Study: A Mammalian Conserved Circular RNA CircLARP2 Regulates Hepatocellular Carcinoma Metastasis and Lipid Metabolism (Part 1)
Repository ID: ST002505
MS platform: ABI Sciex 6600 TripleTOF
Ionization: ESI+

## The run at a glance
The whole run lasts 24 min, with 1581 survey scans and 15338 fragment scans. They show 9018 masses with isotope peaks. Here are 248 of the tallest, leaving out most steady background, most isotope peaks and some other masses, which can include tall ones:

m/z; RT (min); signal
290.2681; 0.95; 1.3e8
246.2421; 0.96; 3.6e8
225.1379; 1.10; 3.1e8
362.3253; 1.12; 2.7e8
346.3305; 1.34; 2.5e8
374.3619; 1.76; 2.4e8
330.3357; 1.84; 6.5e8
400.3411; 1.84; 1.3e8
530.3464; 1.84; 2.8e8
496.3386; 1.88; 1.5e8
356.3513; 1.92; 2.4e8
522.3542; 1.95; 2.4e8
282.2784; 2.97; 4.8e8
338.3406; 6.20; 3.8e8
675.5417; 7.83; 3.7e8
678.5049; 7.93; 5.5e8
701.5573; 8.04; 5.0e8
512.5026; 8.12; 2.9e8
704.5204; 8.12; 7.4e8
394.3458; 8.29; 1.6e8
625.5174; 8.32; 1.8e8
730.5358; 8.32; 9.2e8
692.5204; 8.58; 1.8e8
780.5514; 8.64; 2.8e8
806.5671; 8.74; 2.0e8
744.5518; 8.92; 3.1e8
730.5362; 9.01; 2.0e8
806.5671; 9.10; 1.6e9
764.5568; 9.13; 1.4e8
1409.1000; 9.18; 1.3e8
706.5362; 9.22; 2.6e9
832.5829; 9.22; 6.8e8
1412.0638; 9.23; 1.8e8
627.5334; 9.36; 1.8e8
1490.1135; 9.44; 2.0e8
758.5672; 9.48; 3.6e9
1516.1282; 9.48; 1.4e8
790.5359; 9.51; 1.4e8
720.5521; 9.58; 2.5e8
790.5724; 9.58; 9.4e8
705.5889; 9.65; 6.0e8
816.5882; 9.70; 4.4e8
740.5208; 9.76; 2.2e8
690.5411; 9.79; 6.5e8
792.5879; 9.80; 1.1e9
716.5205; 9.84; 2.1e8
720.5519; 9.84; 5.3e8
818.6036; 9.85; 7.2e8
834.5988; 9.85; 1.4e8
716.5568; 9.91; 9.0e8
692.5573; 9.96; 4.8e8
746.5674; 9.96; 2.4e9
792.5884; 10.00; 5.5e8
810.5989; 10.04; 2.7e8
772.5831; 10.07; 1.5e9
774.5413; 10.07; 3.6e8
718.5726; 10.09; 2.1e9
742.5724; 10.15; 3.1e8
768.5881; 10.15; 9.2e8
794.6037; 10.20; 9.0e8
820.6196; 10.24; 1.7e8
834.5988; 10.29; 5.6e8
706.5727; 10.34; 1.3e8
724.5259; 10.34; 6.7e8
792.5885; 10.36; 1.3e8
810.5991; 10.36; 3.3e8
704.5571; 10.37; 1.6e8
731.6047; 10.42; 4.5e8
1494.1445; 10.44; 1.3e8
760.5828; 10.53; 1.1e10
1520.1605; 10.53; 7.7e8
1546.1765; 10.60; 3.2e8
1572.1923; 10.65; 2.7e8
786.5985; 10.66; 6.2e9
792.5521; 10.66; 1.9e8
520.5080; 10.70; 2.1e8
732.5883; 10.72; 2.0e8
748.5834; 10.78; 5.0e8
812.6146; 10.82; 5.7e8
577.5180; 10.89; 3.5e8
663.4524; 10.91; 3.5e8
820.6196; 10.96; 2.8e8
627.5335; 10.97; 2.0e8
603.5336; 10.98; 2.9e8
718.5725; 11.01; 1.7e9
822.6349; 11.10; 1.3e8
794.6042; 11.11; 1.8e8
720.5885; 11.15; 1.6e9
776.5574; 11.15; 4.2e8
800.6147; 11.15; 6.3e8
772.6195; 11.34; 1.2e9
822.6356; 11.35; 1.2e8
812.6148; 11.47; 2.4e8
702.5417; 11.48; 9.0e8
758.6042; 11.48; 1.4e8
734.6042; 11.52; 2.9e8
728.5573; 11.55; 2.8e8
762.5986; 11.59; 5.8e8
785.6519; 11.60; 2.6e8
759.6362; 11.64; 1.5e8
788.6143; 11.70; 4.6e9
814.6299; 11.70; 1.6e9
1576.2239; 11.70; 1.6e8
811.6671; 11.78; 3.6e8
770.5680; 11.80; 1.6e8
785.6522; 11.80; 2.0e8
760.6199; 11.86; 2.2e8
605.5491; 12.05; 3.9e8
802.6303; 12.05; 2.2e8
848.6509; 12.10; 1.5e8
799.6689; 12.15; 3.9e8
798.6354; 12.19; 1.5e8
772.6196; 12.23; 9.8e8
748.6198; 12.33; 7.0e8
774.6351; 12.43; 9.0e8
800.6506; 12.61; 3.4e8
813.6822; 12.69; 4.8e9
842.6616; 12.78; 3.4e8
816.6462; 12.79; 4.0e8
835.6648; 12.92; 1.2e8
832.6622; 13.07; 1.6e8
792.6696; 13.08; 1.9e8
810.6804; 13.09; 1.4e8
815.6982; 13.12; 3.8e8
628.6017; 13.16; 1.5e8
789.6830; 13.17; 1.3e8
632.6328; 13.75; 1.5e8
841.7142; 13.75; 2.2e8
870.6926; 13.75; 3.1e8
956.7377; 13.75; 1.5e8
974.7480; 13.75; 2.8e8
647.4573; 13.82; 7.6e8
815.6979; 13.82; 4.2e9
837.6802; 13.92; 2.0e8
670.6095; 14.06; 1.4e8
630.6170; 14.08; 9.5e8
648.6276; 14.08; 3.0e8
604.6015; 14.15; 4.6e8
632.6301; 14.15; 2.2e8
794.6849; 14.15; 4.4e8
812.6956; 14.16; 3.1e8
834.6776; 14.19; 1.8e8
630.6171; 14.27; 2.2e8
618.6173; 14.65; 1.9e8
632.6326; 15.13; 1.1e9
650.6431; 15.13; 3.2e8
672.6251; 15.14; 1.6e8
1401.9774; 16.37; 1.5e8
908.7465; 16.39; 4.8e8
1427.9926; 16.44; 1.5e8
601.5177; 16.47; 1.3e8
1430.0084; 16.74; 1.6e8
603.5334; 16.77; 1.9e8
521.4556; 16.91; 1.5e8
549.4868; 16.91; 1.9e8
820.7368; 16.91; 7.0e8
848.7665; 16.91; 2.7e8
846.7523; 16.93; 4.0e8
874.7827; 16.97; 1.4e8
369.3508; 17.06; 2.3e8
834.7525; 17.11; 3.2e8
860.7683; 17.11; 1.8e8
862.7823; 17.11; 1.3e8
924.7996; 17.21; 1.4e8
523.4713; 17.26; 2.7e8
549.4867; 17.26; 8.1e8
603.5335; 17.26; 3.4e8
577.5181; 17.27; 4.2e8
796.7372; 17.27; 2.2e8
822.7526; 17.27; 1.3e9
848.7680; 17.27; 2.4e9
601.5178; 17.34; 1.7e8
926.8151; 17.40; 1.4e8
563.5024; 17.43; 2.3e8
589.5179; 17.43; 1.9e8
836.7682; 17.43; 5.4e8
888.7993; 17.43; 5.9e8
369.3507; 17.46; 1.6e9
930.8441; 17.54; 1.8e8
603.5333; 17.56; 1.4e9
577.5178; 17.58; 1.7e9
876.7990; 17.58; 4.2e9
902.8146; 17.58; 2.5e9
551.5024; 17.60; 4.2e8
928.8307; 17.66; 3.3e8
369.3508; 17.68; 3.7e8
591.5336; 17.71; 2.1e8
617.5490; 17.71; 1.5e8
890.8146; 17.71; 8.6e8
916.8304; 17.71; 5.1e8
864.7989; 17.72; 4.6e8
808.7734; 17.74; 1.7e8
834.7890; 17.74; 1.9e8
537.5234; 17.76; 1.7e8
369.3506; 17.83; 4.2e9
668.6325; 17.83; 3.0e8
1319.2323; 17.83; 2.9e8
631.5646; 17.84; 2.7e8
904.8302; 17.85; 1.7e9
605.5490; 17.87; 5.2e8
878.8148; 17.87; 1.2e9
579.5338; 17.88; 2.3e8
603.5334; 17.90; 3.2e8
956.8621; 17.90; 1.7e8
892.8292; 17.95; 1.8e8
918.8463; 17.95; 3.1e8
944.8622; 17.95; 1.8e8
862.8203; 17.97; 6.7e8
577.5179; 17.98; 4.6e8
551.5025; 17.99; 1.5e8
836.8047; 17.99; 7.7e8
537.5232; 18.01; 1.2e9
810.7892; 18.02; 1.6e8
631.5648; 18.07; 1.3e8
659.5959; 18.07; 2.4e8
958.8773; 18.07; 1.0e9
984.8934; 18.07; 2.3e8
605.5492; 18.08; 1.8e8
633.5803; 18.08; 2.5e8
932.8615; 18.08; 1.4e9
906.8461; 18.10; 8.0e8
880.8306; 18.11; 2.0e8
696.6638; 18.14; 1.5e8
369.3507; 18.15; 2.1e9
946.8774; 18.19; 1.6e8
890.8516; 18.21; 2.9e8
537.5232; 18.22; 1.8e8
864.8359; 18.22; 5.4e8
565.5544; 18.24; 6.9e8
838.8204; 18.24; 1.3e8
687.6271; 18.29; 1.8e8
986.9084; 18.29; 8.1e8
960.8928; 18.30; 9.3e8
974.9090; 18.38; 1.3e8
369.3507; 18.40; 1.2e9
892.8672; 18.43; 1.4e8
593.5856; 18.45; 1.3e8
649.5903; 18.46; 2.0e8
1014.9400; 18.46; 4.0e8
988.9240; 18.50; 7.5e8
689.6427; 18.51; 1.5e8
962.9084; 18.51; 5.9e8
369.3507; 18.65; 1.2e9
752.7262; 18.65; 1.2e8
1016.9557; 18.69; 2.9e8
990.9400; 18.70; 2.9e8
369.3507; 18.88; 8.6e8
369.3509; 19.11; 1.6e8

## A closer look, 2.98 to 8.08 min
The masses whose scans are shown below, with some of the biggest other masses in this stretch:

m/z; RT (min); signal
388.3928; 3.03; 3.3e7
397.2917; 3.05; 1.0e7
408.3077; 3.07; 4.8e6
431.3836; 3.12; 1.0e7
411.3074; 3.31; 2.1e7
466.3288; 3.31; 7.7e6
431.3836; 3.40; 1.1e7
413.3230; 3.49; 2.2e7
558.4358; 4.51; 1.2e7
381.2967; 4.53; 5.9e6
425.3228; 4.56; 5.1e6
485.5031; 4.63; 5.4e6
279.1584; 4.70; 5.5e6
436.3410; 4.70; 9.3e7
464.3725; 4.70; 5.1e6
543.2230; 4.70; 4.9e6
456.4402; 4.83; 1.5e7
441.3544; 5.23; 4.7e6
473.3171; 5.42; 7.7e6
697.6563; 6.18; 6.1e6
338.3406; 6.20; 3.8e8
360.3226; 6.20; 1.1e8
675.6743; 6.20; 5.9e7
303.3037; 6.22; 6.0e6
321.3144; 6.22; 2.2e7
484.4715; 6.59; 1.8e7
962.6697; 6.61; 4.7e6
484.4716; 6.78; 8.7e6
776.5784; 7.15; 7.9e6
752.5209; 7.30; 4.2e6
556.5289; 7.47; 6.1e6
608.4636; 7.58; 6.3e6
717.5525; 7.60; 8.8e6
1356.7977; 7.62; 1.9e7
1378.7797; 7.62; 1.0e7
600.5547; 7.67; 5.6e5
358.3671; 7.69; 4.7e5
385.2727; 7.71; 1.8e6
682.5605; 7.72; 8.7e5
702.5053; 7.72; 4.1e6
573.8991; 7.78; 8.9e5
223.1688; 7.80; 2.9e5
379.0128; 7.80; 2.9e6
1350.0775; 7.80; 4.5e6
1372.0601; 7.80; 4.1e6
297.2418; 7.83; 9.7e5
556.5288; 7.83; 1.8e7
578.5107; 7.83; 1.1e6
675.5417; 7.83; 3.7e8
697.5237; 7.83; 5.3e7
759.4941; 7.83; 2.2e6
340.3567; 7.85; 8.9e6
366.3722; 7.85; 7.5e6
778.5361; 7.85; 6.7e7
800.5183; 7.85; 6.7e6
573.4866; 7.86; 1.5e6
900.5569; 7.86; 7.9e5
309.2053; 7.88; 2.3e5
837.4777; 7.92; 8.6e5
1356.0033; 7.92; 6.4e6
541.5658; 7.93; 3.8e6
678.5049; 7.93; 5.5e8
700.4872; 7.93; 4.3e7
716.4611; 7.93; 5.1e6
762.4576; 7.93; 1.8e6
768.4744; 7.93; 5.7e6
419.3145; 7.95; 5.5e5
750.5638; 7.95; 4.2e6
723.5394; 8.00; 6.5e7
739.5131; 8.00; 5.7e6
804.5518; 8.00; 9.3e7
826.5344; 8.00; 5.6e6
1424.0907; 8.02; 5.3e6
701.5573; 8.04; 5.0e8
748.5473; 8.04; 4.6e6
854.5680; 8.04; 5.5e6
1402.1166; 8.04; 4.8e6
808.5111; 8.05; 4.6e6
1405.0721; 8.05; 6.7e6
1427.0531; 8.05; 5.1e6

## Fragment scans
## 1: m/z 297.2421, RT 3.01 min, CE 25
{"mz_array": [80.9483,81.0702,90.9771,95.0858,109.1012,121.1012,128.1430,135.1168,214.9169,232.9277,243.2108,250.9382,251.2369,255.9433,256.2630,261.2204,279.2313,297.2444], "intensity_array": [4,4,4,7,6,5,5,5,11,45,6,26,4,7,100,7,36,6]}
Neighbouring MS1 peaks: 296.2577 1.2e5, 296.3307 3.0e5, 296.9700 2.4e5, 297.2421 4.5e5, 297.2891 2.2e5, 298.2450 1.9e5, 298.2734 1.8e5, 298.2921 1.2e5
Neutral losses: H2O to 279.2313. Assigned ions: 279.2313 C18H31O2+, 95.0858 C7H11+. Composition C18H33O3+; not identified further. Much of the strong signal is not assigned to this ion.

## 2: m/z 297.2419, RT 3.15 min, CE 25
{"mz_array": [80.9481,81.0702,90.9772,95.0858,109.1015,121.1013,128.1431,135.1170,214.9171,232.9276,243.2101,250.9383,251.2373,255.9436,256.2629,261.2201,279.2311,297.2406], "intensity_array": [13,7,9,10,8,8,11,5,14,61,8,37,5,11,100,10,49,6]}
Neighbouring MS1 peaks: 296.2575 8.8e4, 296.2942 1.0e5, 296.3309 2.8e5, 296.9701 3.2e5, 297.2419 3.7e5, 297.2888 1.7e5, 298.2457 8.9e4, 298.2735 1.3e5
Neutral losses: H2O to 279.2311. Best ion formula, uncertain: C18H33O3+. This ion alone may not settle the call. Much of the strong signal is not assigned to this ion. The spectrum may be mixed.

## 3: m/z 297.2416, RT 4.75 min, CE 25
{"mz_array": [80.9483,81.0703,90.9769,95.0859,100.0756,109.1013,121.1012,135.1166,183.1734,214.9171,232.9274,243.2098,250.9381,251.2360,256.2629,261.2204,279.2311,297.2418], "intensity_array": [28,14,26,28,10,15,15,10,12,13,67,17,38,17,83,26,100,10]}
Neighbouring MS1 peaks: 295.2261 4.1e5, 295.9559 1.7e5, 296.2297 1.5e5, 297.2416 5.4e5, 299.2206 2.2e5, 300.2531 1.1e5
Neutral losses: H2O to 279.2311, 2 H2O to 261.2204, CH2O2 to 251.2360, 3 H2O to 243.2098. Assigned product ions: 121.1012 C9H13+, 109.1013 C8H13+, 95.0859 C7H11+, 81.0703 C6H9+. Composition C18H33O3+; not identified further. Much of the strong signal is not assigned to this ion.

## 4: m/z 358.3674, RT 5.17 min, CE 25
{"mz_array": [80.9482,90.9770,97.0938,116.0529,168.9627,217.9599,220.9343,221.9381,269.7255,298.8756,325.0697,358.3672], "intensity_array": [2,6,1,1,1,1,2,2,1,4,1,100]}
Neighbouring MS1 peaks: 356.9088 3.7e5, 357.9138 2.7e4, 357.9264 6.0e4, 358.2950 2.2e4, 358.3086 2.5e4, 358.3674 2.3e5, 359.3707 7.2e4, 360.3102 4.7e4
Best ion formula, uncertain: C22H48NO2+. This scan alone may not settle the call.

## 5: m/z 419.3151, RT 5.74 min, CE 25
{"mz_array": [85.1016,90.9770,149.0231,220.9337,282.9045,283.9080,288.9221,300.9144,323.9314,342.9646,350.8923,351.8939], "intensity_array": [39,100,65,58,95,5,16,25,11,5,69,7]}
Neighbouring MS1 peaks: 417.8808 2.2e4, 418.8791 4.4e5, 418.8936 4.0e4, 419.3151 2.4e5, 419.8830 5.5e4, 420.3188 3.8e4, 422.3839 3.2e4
Fragments: 149.0231 C8H5O3+, 85.1016 C6H13+. Composition C26H43O4+; not identified further. Much of the strong signal is not assigned to this ion. The spectrum may be mixed.

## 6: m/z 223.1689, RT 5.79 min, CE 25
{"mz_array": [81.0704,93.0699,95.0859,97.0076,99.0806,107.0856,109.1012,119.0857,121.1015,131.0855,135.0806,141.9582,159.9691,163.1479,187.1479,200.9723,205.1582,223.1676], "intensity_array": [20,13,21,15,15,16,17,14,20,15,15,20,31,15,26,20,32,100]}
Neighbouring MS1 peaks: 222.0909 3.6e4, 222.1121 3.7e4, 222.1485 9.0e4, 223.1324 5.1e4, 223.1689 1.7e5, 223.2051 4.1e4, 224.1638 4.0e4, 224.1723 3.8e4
Neutral losses: H2O to 205.1582, 2 H2O to 187.1479, C2H4O2 to 163.1479. Fragments with one fitting formula: 121.1015 C9H13+, 109.1012 C8H13+, 107.0856 C8H11+, 95.0859 C7H11+, 81.0704 C6H9+.

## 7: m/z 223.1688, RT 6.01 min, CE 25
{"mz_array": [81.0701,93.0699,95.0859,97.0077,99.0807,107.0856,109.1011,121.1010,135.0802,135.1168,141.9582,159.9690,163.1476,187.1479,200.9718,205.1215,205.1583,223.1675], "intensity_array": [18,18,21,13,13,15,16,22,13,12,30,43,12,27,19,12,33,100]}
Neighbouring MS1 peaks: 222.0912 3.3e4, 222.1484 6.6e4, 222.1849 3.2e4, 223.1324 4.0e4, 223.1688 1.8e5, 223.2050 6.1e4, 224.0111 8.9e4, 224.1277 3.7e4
Neutral losses: H2O to 205.1583, 2 H2O to 187.1479, C2H4O2 to 163.1476. Fragments with one fitting formula: 121.1010 C9H13+, 109.1011 C8H13+, 95.0859 C7H11+, 93.0699 C7H9+, 81.0701 C6H9+.

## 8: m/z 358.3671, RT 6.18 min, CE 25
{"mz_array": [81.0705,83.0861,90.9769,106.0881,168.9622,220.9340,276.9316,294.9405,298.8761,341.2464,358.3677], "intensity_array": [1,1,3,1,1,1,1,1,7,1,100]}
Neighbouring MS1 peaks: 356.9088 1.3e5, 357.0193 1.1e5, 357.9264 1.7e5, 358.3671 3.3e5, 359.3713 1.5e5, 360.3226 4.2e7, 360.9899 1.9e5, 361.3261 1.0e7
Best ion formula, uncertain: C22H48NO2+. This scan alone may not settle the call.

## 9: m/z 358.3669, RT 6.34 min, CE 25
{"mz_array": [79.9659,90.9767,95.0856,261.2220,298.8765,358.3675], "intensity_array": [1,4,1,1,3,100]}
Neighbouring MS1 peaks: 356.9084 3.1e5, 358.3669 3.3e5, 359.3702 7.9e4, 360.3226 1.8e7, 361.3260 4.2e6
Best ion formula, uncertain: C22H48NO2+.

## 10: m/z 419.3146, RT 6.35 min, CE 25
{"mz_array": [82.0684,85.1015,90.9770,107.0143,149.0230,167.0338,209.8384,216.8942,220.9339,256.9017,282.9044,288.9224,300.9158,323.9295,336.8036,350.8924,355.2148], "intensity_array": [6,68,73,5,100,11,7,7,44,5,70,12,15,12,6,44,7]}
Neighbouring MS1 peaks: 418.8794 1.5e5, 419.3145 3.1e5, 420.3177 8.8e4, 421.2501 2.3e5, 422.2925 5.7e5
Fragment formulas: 167.0338 C8H7O4+, 149.0230 C8H5O3+, 85.1015 C6H13+. C26H43O4+; most likely C26H42O4 as [M+H]+. No structure assigned. Much of the strong signal is not assigned to this ion.

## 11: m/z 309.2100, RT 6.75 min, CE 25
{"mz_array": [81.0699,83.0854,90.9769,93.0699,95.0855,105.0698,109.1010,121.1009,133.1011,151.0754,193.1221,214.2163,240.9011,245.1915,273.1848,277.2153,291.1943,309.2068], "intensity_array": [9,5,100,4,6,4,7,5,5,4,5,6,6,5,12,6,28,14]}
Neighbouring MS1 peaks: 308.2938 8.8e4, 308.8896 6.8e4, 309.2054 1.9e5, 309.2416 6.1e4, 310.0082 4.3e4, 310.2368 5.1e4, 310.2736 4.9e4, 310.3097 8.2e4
Fragments with one fitting formula: 121.1009 C9H13+, 109.1010 C8H13+, 95.0855 C7H11+, 83.0854 C6H11+, 81.0699 C6H9+.

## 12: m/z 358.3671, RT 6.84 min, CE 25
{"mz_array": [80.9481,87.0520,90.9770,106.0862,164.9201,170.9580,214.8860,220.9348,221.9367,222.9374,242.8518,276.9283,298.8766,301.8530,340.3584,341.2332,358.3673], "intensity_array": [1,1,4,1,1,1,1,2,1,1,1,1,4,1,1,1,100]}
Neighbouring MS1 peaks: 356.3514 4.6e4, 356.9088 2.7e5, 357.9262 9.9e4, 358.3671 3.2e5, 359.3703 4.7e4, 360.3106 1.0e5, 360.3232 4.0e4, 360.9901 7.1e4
Neutral losses: H2O to 340.3584. Fragments with one fitting formula: 106.0862 C4H12NO2+.

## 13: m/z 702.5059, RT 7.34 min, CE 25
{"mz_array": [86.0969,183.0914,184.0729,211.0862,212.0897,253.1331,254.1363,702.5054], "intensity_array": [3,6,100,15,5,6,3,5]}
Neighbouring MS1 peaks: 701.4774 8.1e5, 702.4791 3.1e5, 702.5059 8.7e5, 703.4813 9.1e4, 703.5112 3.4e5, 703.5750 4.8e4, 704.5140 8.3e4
Level 3: PC 30:2 | C38H72NO8P | [M+H]+.

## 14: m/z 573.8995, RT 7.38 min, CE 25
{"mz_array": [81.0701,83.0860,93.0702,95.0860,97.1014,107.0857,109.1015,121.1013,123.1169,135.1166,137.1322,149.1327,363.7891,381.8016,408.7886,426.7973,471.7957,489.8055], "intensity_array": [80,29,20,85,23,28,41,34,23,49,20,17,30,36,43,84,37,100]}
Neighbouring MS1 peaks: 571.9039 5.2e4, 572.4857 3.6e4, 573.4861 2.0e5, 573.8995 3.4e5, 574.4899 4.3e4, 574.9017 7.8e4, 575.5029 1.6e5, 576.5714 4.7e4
Fragments with one fitting formula: 135.1166 C10H15+, 121.1013 C9H13+, 109.1015 C8H13+, 95.0860 C7H11+, 81.0701 C6H9+.

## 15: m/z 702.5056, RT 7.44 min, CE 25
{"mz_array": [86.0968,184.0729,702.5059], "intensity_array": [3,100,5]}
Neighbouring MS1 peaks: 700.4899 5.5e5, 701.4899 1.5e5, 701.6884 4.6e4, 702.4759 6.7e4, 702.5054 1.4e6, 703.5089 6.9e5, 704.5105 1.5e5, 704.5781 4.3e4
[M+H]+ of PC 30:2, C38H72NO8P. (p = 0.99)

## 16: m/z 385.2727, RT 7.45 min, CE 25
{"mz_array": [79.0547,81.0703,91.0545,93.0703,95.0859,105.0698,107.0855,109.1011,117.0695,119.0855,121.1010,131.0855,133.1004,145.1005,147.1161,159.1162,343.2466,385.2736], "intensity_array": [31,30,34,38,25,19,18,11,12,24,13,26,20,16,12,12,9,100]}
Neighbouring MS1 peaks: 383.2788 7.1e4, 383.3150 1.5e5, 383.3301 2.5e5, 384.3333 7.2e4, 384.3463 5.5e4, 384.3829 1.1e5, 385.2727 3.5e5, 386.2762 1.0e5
Assigned product ions: 93.0703 C7H9+, 91.0545 C7H7+. Composition C25H37O3+; not identified further. (p = 1.00)

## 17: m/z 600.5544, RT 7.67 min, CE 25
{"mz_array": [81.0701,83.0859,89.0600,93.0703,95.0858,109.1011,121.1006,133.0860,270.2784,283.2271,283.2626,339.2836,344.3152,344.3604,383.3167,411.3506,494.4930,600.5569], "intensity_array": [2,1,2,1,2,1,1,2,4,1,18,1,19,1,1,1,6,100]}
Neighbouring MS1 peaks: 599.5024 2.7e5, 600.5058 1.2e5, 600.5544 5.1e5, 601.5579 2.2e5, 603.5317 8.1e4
Fragments: 494.4930 C32H64NO2+, 344.3152 C20H42NO3+, 283.2626 C18H35O2+, 270.2784 C17H36NO+. Best ion formula, uncertain: C36H74NO5+. (p = 0.53)

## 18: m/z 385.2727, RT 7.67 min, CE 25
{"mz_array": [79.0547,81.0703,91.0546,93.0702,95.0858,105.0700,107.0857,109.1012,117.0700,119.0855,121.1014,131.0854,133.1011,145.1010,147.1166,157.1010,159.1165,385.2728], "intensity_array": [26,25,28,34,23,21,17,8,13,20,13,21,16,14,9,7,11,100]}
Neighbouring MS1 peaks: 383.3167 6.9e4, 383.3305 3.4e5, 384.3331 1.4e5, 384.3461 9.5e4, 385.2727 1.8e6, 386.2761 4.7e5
Assigned product ions: 93.0702 C7H9+, 91.0546 C7H7+, 79.0547 C6H7+. Composition C25H37O3+; not identified further. (p = 1.00)

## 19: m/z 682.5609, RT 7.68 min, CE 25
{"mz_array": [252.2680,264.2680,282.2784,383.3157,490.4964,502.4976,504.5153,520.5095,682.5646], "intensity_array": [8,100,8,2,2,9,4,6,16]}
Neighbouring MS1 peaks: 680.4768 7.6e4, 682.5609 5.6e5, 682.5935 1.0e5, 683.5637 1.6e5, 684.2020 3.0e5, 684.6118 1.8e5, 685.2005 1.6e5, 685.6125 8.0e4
Peaks explained: 520.5095 C34H66NO2+, 502.4976 C34H64NO+, 264.2680 C18H34N+, 252.2680 C17H34N+. C40H76NO7+; most likely C40H77NO8 as [M+H-H2O]+. No structure assigned. (p = 0.99) Class: Sphingolipids.

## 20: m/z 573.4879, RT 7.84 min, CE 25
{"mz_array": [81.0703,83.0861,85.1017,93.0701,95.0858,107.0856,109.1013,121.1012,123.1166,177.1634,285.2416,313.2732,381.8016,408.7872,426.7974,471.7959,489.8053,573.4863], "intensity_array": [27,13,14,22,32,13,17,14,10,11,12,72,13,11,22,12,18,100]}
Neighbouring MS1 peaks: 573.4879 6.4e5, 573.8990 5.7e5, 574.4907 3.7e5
Peaks explained: 313.2732 C19H37O3+, 95.0858 C7H11+. Best ion formula, uncertain: C37H65O4+.

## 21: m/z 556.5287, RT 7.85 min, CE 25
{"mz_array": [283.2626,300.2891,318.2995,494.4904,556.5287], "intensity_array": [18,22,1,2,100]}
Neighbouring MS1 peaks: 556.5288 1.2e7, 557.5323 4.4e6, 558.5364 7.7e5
Best ion formula, uncertain: C34H70NO4+. (p = 0.73) Class: Fatty Acyls.

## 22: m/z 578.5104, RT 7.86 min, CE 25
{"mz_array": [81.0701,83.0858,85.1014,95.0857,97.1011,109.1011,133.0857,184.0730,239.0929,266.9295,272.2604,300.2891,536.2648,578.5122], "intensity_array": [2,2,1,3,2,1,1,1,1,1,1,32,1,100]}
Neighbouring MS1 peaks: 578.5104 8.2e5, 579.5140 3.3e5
Best ion formula, uncertain: C34H69NNaO4+. This ion alone may not settle the call. (p = 0.72)

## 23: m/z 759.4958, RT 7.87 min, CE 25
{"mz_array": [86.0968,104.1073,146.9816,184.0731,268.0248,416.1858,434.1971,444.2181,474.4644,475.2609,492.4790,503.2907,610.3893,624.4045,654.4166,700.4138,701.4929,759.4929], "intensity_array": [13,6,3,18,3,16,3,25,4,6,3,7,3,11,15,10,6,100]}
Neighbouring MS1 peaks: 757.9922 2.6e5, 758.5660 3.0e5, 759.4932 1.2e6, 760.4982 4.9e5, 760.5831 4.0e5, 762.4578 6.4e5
Fragments with one fitting formula: 104.1073 C5H14NO+, 86.0968 C5H12N+. Possible markers: 104.1073 (choline).

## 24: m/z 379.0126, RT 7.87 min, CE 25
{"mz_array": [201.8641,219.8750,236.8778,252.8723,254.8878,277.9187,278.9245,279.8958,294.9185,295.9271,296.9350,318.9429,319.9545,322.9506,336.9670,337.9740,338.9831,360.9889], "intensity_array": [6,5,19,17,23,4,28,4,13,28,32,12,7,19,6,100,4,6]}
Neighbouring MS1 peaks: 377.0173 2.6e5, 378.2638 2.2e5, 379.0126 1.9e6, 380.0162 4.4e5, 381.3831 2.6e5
Likely inorganic or metal-containing ion. (p = 0.80)

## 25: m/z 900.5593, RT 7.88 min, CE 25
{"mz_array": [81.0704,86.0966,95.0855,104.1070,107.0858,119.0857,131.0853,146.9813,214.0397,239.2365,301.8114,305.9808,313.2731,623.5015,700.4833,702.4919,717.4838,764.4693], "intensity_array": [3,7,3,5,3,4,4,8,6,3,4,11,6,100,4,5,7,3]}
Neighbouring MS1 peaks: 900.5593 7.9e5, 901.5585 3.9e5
Probably PI 38:6, C47H79O13P, as [M+NH4]+. This ion alone may not settle the call. (p = 0.82)

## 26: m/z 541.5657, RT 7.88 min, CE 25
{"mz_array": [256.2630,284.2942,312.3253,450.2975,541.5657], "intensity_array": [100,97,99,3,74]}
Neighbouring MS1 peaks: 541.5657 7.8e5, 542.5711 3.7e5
Candidate ion formulas, none certain: C34H73N2O2+ 0.79. The first would be C34H72N2O2 as [M+H]+.

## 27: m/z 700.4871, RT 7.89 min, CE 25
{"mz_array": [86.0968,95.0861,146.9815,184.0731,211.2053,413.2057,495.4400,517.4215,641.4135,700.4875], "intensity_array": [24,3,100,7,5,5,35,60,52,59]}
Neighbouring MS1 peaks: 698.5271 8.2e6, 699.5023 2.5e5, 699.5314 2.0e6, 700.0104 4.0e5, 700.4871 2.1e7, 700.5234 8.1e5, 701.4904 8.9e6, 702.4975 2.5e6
Neutral losses: C5H14NO4P (phosphocholine) to 517.4215. C36H72NO8P, seen as [M+Na]+: PC 28:0. Compound class: phosphatidylcholine.

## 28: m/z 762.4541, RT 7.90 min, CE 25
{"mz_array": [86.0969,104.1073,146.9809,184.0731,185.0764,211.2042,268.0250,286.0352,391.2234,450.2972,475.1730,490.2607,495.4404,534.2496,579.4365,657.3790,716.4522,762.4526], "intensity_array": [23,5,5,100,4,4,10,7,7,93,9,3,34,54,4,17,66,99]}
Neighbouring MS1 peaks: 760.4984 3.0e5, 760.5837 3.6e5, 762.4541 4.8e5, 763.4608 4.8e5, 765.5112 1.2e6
Neutral losses: CH2O2 to 716.4522. Fragments with one fitting formula: 104.1073 C5H14NO+, 86.0969 C5H12N+.

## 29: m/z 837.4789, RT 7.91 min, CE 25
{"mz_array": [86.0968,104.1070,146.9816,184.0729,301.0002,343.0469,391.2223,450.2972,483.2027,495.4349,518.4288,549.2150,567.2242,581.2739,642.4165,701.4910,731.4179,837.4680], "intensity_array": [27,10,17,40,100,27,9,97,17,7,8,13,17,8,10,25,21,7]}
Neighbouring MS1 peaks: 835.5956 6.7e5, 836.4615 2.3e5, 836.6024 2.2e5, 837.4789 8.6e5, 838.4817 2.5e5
Fragments with one fitting formula: 104.1070 C5H14NO+, 86.0968 C5H12N+.

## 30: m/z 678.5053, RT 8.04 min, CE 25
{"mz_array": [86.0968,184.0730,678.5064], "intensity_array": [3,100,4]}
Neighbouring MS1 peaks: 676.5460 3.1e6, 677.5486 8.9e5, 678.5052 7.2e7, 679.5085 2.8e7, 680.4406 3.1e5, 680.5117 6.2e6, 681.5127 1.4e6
Comes out with scan 27, and together they fit one molecule, C36H72NO8P, as [M+Na]+ there and [M+H]+ here. So this ion is probably C36H73NO8P+.

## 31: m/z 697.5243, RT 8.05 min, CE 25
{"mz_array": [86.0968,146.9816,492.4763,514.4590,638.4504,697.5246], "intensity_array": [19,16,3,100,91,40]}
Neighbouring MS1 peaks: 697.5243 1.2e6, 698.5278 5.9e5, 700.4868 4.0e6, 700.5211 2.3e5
Fragment formulas: 638.4504 C34H66NNaO6P+, 514.4590 C32H61NNaO2+, 146.9816 C2H5NaO4P+, 86.0968 C5H12N+. [M+Na]+ of SM 32:1;O2, C37H75N2O6P. (p = 0.97)

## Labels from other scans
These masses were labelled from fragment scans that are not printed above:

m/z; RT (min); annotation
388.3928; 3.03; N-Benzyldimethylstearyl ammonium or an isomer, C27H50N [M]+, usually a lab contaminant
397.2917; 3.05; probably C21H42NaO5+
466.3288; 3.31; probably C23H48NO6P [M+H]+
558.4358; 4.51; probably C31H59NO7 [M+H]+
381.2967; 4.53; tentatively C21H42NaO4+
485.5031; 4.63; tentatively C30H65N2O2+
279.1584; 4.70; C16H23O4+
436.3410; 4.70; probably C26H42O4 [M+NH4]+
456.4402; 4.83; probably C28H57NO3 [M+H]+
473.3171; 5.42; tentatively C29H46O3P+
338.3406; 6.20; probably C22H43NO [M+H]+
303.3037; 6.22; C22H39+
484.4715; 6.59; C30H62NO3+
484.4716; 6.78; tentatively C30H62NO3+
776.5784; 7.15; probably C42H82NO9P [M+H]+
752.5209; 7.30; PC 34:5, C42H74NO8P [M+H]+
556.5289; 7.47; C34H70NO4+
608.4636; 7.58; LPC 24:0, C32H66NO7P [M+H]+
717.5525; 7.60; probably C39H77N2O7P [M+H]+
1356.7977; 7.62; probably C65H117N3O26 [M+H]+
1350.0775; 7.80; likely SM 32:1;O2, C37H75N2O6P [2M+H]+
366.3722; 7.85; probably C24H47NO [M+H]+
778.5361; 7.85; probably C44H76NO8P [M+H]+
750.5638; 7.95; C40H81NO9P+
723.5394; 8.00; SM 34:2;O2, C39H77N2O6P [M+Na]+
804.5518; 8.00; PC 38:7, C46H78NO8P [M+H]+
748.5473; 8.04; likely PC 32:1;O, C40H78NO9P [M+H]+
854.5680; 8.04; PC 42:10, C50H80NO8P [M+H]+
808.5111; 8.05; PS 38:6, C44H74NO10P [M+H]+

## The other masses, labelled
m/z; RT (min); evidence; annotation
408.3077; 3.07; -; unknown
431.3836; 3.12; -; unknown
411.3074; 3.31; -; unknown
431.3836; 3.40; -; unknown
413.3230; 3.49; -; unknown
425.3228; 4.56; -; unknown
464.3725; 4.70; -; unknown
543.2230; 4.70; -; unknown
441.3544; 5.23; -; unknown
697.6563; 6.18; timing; probably [2M+Na]+ of the molecule that gives 338.3406 (C22H43NO)
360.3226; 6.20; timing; probably [M+Na]+ of the molecule that gives 338.3406 (C22H43NO)
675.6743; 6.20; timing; probably [2M+H]+ of the molecule that gives 338.3406 (C22H43NO)
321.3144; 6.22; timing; probably [M+H-NH3]+ of the molecule that gives 338.3406 (C22H43NO)
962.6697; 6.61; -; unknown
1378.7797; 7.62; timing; probably [M+Na]+ of the molecule that gives 1356.7977 (C65H117N3O26)
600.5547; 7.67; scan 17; tentatively C36H74NO5+
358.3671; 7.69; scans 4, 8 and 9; tentatively C22H48NO2+
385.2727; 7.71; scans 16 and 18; C25H37O3+
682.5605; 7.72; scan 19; probably C40H77NO8 [M+H-H2O]+
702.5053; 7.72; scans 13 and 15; PC 30:2, C38H72NO8P [M+H]+
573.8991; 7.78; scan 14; unknown
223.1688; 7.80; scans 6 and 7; unknown
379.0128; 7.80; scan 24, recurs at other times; probably an inorganic or metal-containing ion (perhaps background, or a peak's tail)
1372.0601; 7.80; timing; probably [2M+Na]+ of the molecule that gives 697.5237 (SM 32:1;O2)
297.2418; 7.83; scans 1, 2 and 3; probably C18H33O3+ (the spectrum may be mixed)
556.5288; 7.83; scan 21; tentatively C34H70NO4+
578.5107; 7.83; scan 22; tentatively C34H69NNaO4+
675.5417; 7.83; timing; probably [M+H]+ of the molecule that gives 697.5237 (SM 32:1;O2)
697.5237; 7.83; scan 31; SM 32:1;O2, C37H75N2O6P [M+Na]+
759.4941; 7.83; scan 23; unknown
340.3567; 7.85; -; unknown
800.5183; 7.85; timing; probably [M+Na]+ of the molecule that gives 778.5361 (C44H76NO8P)
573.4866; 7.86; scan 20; tentatively C37H65O4+
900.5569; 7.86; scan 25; likely PI 38:6, C47H79O13P [M+NH4]+
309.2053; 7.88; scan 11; unknown
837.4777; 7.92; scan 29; unknown
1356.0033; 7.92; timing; probably [2M+H]+ of the molecule that gives 700.4872 (putatively PC 28:0)
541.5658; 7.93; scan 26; unknown
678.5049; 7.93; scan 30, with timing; probably [M+H]+ of the molecule that gives 700.4872 (putatively PC 28:0)
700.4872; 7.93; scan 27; putatively PC 28:0, C36H72NO8P [M+Na]+
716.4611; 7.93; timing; probably [M+K]+ of the molecule that gives 700.4872 (putatively PC 28:0)
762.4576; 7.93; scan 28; unknown
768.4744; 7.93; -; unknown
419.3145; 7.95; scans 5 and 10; probably C26H42O4 [M+H]+ (the spectrum may be mixed)
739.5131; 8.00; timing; probably [M+K]+ of the molecule that gives 723.5394 (SM 34:2;O2)
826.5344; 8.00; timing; probably [M+Na]+ of the molecule that gives 804.5518 (PC 38:7)
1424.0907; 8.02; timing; probably [2M+Na]+ of the molecule that gives 723.5394 (SM 34:2;O2)
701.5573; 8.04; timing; probably [M+H]+ of the molecule that gives 723.5394 (SM 34:2;O2)
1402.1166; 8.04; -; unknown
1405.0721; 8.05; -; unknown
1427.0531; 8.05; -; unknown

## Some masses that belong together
- At 6.20 min, 5 masses probably come from one molecule, C22H43NO: 338.3406 [M+H]+, 360.3226 [M+Na]+, 675.6743 [2M+H]+, 697.6563 [2M+Na]+ and 321.3144 [M+H-NH3]+.
- At 7.62 min, 2 masses probably come from one molecule, C65H117N3O26: 1356.7977 [M+H]+ and 1378.7797 [M+Na]+.
- At 7.83 min, 3 masses probably come from one molecule, SM 32:1;O2 (C37H75N2O6P): 697.5237 [M+Na]+, 675.5417 [M+H]+ and 1372.0601 [2M+Na]+.
- At 7.85 min, 2 masses probably come from one molecule, C44H76NO8P: 778.5361 [M+H]+ and 800.5183 [M+Na]+.
- At 7.93 min, 4 masses probably come from one molecule, putatively PC 28:0 (C36H72NO8P): 700.4872 [M+Na]+, 678.5049 [M+H]+, 716.4611 [M+K]+ and 1356.0033 [2M+H]+.
- At 8.00 min, 2 masses probably come from one molecule, PC 38:7 (C46H78NO8P): 804.5518 [M+H]+ and 826.5344 [M+Na]+.
- At 8.00 min, 4 masses probably come from one molecule, SM 34:2;O2 (C39H77N2O6P): 723.5394 [M+Na]+, 701.5573 [M+H]+, 739.5131 [M+K]+ and 1424.0907 [2M+Na]+.